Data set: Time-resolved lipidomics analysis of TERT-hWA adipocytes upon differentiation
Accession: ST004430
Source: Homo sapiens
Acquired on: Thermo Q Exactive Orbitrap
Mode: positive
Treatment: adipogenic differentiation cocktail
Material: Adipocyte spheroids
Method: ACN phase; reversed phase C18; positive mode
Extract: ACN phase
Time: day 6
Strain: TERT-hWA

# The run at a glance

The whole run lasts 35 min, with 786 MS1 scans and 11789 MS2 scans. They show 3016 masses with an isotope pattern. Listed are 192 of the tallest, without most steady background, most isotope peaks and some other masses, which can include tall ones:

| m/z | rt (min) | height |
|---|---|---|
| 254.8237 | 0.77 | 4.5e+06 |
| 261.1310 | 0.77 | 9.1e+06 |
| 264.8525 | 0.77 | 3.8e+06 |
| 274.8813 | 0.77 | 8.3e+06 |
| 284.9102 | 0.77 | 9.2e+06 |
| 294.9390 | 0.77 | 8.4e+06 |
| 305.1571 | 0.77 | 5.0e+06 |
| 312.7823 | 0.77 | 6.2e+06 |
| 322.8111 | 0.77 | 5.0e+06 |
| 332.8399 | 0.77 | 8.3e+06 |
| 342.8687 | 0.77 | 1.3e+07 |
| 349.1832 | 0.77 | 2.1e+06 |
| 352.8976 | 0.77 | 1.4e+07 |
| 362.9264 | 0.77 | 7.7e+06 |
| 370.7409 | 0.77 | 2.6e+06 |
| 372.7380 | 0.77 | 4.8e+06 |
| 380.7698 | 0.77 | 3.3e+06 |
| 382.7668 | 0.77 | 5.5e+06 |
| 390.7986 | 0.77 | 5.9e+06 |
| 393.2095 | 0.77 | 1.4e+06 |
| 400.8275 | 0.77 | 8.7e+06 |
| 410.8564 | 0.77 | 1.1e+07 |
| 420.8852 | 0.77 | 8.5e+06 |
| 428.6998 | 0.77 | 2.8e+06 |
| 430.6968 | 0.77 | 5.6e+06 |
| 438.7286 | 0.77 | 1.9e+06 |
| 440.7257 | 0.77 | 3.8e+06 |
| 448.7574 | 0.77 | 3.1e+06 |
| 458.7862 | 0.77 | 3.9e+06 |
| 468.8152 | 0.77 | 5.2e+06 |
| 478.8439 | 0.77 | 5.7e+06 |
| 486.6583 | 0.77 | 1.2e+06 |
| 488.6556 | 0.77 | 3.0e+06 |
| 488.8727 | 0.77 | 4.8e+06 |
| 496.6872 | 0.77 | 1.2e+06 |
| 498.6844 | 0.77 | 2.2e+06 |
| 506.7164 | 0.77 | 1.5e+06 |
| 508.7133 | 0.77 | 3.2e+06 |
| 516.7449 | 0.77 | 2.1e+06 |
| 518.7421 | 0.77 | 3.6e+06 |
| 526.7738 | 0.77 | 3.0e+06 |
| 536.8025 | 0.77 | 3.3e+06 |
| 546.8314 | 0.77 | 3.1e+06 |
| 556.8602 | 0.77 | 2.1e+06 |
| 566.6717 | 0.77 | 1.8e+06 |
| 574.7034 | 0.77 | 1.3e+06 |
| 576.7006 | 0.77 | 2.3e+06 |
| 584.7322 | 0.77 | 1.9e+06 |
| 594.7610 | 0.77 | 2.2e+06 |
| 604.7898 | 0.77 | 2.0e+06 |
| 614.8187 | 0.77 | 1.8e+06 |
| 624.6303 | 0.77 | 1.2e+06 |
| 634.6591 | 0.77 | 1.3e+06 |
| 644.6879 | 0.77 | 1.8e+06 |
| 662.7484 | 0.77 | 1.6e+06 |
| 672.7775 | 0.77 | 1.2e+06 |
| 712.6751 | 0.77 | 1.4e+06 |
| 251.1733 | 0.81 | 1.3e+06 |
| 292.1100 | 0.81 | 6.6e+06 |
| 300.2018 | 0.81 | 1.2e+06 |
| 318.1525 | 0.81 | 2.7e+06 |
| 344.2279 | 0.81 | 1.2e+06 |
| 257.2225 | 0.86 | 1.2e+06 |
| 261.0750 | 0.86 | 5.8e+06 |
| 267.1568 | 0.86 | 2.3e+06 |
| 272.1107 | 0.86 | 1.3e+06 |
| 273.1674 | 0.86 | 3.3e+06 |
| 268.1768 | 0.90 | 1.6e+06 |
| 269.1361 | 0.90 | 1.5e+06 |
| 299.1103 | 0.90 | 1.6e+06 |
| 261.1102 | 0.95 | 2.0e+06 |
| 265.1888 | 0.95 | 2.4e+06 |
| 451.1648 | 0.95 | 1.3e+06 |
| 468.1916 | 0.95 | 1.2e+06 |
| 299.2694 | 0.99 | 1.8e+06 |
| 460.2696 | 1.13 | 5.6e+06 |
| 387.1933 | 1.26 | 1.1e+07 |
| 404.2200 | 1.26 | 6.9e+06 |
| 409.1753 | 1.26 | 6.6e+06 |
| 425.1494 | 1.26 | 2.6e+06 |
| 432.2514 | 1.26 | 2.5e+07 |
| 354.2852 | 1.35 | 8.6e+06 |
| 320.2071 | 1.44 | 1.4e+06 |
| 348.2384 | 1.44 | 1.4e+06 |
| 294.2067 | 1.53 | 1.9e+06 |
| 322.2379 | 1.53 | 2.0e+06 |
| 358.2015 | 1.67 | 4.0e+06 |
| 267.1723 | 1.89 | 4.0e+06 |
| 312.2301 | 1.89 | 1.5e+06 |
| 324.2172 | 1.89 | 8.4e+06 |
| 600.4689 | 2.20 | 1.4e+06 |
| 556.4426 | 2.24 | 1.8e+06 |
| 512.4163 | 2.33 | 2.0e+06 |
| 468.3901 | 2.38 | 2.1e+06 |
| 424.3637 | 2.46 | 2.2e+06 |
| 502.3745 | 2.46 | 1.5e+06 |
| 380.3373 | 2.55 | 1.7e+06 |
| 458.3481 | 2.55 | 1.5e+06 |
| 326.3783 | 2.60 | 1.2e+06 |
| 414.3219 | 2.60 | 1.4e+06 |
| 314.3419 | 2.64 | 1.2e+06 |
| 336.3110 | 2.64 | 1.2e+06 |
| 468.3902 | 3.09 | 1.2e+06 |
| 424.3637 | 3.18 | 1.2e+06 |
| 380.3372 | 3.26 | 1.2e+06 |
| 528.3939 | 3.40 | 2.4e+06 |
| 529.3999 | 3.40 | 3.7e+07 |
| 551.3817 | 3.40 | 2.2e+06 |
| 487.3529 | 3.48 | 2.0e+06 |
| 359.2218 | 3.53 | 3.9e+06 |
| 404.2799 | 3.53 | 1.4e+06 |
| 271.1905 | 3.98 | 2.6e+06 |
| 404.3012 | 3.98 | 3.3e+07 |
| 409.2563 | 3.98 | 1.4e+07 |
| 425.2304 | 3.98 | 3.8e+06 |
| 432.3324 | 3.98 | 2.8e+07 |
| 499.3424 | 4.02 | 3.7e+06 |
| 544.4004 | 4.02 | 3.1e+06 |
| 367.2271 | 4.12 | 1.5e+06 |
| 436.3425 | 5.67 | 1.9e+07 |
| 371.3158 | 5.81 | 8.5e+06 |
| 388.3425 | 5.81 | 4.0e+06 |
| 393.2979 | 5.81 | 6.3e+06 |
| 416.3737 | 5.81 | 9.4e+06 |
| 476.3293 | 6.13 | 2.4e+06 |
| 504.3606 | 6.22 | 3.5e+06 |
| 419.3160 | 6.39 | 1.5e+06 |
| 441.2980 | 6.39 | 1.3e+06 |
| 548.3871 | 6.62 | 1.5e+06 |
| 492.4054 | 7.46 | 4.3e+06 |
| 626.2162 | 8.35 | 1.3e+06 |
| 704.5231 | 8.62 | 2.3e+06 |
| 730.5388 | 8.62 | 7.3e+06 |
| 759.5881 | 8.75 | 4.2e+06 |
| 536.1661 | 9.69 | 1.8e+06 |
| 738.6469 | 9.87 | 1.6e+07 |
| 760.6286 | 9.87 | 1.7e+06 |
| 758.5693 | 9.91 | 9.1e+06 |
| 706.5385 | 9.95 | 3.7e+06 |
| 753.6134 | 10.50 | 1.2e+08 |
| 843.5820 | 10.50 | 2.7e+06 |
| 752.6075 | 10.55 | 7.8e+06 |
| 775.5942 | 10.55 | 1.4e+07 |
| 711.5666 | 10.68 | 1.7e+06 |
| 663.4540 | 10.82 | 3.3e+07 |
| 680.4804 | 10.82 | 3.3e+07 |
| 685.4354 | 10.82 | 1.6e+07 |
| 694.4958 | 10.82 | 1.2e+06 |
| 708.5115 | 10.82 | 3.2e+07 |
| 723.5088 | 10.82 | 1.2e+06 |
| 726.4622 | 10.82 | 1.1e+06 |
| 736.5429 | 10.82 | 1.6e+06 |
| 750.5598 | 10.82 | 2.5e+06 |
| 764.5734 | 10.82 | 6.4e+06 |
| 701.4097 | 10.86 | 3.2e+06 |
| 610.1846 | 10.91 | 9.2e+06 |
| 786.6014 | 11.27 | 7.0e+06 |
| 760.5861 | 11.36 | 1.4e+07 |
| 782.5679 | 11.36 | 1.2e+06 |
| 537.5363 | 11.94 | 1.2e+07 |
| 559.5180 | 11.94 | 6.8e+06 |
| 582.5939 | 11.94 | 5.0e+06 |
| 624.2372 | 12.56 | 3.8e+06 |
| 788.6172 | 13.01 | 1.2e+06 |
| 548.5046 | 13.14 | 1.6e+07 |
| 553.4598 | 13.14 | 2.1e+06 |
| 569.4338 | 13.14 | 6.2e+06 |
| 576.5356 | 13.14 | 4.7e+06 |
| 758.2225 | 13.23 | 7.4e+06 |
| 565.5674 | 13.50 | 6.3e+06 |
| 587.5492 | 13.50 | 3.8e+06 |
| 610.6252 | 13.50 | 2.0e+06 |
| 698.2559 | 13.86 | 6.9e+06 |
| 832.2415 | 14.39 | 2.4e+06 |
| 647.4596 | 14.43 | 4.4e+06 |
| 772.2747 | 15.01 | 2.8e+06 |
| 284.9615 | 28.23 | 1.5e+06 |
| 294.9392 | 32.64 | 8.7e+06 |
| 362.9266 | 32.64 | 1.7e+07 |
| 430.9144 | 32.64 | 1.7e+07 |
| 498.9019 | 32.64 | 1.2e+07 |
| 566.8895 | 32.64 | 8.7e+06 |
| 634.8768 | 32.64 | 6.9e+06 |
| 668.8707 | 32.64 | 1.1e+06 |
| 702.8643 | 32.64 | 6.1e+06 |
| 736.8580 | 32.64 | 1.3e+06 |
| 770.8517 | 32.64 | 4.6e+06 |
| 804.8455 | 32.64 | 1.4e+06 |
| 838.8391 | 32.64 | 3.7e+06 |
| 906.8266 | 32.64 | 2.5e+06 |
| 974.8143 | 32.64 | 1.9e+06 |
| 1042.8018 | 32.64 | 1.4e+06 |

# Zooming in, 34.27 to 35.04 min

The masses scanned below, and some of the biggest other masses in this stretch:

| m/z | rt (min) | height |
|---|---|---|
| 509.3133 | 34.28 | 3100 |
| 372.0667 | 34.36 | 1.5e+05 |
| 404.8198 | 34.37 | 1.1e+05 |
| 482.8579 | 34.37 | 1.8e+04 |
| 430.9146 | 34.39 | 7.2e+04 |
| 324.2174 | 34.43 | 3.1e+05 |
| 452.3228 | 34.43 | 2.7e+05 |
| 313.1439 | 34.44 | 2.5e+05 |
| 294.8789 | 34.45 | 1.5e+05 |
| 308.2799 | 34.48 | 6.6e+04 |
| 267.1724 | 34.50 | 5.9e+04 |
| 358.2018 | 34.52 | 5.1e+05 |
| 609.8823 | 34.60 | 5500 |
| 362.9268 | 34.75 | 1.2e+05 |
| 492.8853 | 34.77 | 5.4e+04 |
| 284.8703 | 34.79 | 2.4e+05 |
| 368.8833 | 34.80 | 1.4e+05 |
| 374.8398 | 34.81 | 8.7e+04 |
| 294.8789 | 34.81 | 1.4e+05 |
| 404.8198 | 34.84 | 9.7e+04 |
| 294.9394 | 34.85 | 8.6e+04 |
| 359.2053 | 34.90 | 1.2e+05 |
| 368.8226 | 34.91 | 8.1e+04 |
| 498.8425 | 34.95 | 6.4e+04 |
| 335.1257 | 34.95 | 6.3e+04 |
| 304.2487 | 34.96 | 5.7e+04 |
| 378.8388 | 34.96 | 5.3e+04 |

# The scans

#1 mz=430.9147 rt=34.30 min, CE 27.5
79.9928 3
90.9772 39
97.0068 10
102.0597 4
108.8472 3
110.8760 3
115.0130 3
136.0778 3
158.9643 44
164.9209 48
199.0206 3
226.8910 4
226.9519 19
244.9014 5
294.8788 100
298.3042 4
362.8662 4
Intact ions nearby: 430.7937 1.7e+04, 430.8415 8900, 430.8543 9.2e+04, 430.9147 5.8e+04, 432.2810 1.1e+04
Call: Reads as salt cluster ion. The spectrum may be mixed.

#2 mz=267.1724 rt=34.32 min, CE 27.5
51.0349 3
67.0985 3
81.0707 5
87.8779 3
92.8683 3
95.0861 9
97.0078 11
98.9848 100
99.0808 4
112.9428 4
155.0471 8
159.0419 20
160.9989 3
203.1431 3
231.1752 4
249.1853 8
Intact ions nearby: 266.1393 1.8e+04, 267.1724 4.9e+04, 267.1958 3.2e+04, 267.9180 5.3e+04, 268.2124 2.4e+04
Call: Likely Tributyl phosphate, CCCCOP(=O)(OCCCC)OCCCC or a close isomer (C12H27O4P, [M+H]+). Class: Organic phosphoric acids and derivatives. The spectrum may be mixed.
Candidates for C12H27O4P [M+H]+, with the chance of each:
  Tributyl phosphate, CCCCOP(=O)(OCCCC)OCCCC 0.39
  Triisobutyl phosphate, CC(C)COP(=O)(OCC(C)C)OCC(C)C 0.04
  not listed 0.57
Annotated peaks:
  81.0707 = C6H9+
  95.0861 = C7H11+
  98.9848 = H4O4P+
  155.0471 = C4H12O4P+

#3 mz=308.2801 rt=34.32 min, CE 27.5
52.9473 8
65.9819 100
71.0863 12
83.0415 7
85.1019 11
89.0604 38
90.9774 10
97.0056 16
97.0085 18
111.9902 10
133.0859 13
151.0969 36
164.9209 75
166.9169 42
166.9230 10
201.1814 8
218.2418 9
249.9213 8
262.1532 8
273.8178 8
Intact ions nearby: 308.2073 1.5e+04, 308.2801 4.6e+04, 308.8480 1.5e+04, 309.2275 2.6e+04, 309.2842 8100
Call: Ion formula C16H38NO4+; adduct and structure open. A better scan would help confirm this. Much of the strong signal is not assigned to this ion.

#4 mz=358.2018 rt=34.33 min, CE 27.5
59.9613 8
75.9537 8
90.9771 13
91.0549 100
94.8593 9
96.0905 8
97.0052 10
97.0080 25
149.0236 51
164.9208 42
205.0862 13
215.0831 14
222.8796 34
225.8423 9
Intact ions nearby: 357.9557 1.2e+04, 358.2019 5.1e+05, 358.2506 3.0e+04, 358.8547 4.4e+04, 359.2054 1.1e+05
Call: Ion formula probably C21H28NO4+. A better scan would help confirm this.
Annotated peaks:
  91.0549 = C7H7+
  149.0236 = C8H5O3+
  205.0862 = C12H13O3+

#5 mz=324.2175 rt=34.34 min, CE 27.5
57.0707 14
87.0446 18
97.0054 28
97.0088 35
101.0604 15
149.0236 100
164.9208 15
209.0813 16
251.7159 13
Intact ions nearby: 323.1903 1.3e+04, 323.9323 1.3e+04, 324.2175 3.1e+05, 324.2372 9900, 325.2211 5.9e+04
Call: Likely formula C18H26O4 ([M+NH4]+, ion C18H30NO4+). Class: Benzene and substituted derivatives.
Candidates for C18H26O4 [M+NH4]+, with the chance of each:
  2-O-heptyl 1-O-propyl benzene-1,2-dicarboxylate, CCCCCCCOC(=O)c1ccccc1C(=O)OCCC 0.16
  CCCOC(=O)c1ccccc1C(=O)OC(C(C)C)C(C)C 0.06
  4-O-heptyl 1-O-propyl benzene-1,4-dicarboxylate, CCCCCCCOC(=O)c1ccc(C(=O)OCCC)cc1 0.05
  3-O-heptyl 1-O-propyl benzene-1,3-dicarboxylate, CCCCCCCOC(=O)c1cccc(C(=O)OCCC)c1 0.03
  not listed 0.70
Annotated peaks:
  57.0707 = C4H9+
  87.0446 = C4H7O2+
  101.0604 = C5H9O2+
  149.0236 = C8H5O3+
  209.0813 = C11H13O4+

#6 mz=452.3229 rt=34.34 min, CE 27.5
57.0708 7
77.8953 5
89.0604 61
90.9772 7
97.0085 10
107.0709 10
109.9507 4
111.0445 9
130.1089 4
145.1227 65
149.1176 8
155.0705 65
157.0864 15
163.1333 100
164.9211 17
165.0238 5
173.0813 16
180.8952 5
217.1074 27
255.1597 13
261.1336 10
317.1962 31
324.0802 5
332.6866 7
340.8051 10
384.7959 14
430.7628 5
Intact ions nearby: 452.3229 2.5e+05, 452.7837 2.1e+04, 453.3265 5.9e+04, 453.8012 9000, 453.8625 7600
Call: Tentatively Bis[2-(2-butoxyethoxy)ethyl] hexandioate, CCCCOCCOCCOC(=O)CCCCC(=O)OCCOCCOCCCC (C22H42O8, [M+NH4]+).
Candidates for C22H42O8 [M+NH4]+, with the chance of each:
  Bis[2-(2-butoxyethoxy)ethyl] hexandioate, CCCCOCCOCCOC(=O)CCCCC(=O)OCCOCCOCCCC 0.69
  not listed 0.31
Annotated peaks:
  57.0708 = C4H9+
  89.0604 = C4H9O2+
  107.0709 = C4H11O3+
  111.0445 = C6H7O2+
  145.1227 = C8H17O2+
  149.1176 = C7H17O3+
  155.0705 = C8H11O3+
  157.0864 = C8H13O3+
  163.1333 = C8H19O3+
  173.0813 = C8H13O4+
  217.1074 = C10H17O5+

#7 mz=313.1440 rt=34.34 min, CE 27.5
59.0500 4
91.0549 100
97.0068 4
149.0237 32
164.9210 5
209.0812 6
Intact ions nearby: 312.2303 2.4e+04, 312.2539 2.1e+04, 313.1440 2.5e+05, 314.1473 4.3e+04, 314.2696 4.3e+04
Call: Likely Benzyl butyl phthalate, CCCCOC(=O)c1ccccc1C(=O)OCc1ccccc1 or a close isomer (C19H20O4, [M+H]+). Class: Benzene and substituted derivatives.
Annotated peaks:
  91.0549 = C7H7+
  149.0237 = C8H5O3+
  209.0812 = C11H13O4+

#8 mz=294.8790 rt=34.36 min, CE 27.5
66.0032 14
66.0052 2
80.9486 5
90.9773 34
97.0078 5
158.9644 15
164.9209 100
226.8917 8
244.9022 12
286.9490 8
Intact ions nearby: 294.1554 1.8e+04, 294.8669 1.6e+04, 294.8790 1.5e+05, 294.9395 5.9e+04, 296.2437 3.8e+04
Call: Reads as inorganic or metal-containing ion.

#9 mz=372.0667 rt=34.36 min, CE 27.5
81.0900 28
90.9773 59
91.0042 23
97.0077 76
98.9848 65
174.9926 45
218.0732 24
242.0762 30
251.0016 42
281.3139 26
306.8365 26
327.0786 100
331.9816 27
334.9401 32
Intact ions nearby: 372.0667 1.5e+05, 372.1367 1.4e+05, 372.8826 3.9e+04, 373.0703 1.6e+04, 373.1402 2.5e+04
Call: Formula candidates: C15H19NO6PS+, score 0.68. If right, neutral C15H18NO6PS, [M+H]+. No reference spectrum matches. The spectrum may be mixed.

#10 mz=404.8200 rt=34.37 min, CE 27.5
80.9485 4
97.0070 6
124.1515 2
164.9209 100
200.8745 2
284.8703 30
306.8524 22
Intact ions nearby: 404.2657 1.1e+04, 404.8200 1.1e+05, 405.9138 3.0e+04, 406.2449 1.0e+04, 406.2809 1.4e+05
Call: Reads as inorganic or metal-containing ion.

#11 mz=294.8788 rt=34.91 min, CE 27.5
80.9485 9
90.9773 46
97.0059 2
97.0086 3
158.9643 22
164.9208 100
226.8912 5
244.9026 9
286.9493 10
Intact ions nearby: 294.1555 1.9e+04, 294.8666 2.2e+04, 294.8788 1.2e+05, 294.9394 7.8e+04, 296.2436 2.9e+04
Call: Reads as inorganic or metal-containing ion. The spectrum may be mixed.

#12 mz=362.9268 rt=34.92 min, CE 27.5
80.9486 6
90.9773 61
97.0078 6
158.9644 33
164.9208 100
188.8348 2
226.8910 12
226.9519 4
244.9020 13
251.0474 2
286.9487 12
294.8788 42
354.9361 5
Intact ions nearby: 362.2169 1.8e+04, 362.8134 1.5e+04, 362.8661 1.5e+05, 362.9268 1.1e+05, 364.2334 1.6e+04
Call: Reads as salt cluster ion. The spectrum may be mixed.

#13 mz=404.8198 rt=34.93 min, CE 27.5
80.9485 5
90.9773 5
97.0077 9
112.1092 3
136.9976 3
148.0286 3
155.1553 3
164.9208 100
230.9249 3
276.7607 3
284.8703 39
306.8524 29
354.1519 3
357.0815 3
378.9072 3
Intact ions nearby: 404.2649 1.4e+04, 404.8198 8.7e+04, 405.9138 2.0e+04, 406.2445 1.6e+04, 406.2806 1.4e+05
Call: Reads as inorganic or metal-containing ion.

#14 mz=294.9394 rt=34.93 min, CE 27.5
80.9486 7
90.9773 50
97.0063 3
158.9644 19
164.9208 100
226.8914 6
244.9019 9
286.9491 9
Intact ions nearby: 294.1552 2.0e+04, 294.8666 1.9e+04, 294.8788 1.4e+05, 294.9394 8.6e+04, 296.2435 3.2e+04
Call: Reads as salt cluster ion. A better scan would help confirm this. The spectrum may be mixed.

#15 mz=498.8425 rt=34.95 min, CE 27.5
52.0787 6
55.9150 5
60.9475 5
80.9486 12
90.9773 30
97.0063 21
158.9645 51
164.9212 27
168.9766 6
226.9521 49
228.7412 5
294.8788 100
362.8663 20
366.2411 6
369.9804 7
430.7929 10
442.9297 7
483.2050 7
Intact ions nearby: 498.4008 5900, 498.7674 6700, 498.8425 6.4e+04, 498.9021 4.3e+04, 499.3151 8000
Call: Reads as inorganic or metal-containing ion. The spectrum may be mixed.

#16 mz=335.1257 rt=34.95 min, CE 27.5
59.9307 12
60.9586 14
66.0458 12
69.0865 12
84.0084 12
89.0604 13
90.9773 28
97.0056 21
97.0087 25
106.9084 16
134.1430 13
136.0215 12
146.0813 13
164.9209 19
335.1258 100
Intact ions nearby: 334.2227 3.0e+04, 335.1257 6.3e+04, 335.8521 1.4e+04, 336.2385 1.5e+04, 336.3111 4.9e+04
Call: Ion formula C19H20NaO4+; adduct and structure open. This ion alone may not settle the call. Much of the strong signal is not assigned to this ion.

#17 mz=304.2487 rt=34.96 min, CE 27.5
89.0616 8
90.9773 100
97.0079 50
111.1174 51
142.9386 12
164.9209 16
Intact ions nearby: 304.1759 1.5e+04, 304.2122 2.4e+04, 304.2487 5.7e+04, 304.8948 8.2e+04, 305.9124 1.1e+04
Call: Ion formula C16H34NO4+; adduct and structure open. A better scan would help confirm this. Much of the strong signal is not assigned to this ion. The spectrum may be mixed.

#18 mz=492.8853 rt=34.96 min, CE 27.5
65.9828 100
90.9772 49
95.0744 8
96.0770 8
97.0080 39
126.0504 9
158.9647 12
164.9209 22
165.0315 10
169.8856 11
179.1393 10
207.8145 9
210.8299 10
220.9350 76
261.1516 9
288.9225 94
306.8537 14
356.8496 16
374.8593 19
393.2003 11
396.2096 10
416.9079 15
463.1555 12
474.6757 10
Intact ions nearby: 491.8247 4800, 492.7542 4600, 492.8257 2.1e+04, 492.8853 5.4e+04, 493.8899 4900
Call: Reads as inorganic or metal-containing ion.

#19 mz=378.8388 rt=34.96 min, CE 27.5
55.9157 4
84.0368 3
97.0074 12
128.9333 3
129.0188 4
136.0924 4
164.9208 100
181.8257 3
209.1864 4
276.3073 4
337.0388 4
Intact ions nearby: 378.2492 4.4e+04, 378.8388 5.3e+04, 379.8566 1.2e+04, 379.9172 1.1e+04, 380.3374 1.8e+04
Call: Reads as inorganic or metal-containing ion. A better scan would help confirm this.

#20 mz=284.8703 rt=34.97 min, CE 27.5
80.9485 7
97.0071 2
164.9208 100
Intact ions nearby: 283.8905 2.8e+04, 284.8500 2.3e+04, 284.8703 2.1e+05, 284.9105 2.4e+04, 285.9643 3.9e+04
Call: Reads as inorganic or metal-containing ion.

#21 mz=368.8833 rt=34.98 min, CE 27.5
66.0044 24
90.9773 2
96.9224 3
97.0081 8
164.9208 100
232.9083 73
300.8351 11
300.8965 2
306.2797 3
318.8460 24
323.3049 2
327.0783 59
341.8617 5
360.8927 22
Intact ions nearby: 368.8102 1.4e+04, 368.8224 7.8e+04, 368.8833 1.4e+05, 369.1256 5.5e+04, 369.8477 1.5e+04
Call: Reads as inorganic or metal-containing ion. The spectrum may be mixed.

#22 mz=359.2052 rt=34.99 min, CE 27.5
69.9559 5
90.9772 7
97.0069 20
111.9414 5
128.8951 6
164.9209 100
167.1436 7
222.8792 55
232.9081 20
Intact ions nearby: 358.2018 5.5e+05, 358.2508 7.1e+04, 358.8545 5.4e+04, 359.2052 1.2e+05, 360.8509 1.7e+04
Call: Ion formula probably C21H28NO4+. The selected precursor is its M+1 isotope peak.

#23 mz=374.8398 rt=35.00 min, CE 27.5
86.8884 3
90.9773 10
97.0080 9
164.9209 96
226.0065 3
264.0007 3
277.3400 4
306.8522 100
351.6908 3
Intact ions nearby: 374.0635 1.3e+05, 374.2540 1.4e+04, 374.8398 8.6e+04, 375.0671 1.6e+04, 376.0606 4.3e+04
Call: Reads as inorganic or metal-containing ion.

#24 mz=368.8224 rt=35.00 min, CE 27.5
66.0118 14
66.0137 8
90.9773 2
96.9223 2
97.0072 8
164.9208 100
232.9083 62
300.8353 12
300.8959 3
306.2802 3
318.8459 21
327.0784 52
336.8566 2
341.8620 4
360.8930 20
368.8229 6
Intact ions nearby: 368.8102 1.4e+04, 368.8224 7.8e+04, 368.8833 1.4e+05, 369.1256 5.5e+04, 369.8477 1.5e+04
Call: Reads as inorganic or metal-containing ion. The spectrum may be mixed.

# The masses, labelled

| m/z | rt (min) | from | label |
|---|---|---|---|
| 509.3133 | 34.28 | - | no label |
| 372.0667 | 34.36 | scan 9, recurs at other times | no label (perhaps background, or a peak's tail) |
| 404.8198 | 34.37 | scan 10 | probably an inorganic or metal-containing ion |
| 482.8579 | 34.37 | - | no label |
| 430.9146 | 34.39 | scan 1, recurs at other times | probably a salt cluster ion (perhaps background, or a peak's tail) |
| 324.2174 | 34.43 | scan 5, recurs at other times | probably C18H26O4 [M+NH4]+ (perhaps background, or a peak's tail) |
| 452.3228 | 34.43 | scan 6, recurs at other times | tentatively Bis[2-(2-butoxyethoxy)ethyl] hexandioate, C22H42O8 [M+NH4]+, usually a lab contaminant (perhaps background, or a peak's tail) |
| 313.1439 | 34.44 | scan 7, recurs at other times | likely Benzyl butyl phthalate or an isomer, C19H20O4 [M+H]+, usually a lab contaminant (perhaps background, or a peak's tail) |
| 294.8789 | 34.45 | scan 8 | probably an inorganic or metal-containing ion |
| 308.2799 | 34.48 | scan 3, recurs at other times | probably C16H38NO4+ (the spectrum may be mixed) (perhaps background, or a peak's tail) |
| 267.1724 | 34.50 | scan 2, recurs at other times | likely Tributyl phosphate or an isomer, C12H27O4P [M+H]+ (the spectrum may be mixed), usually a lab contaminant (perhaps background, or a peak's tail) |
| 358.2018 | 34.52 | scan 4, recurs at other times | tentatively C21H28NO4+ (perhaps background, or a peak's tail) |
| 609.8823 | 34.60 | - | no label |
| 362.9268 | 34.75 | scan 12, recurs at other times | probably a salt cluster ion (perhaps background, or a peak's tail) |
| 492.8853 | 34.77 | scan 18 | probably an inorganic or metal-containing ion |
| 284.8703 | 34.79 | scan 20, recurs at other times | probably an inorganic or metal-containing ion (perhaps background, or a peak's tail) |
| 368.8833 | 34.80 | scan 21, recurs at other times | probably an inorganic or metal-containing ion (perhaps background, or a peak's tail) |
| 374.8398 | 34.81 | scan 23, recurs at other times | probably an inorganic or metal-containing ion (perhaps background, or a peak's tail) |
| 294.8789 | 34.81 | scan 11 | probably an inorganic or metal-containing ion |
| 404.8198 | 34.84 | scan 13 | probably an inorganic or metal-containing ion |
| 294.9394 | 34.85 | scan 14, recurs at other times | probably a salt cluster ion (perhaps background, or a peak's tail) |
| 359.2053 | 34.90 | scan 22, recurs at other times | perhaps an isotope peak of C21H28NO4+ (perhaps background, or a peak's tail) |
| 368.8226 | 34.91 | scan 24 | probably an inorganic or metal-containing ion |
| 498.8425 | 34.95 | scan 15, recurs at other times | probably an inorganic or metal-containing ion (perhaps background, or a peak's tail) |
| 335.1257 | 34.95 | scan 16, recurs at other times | probably C19H20NaO4+ (the spectrum may be mixed) (perhaps background, or a peak's tail) |
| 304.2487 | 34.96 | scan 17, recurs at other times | probably C16H34NO4+ (the spectrum may be mixed) (perhaps background, or a peak's tail) |
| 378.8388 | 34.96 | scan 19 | probably an inorganic or metal-containing ion |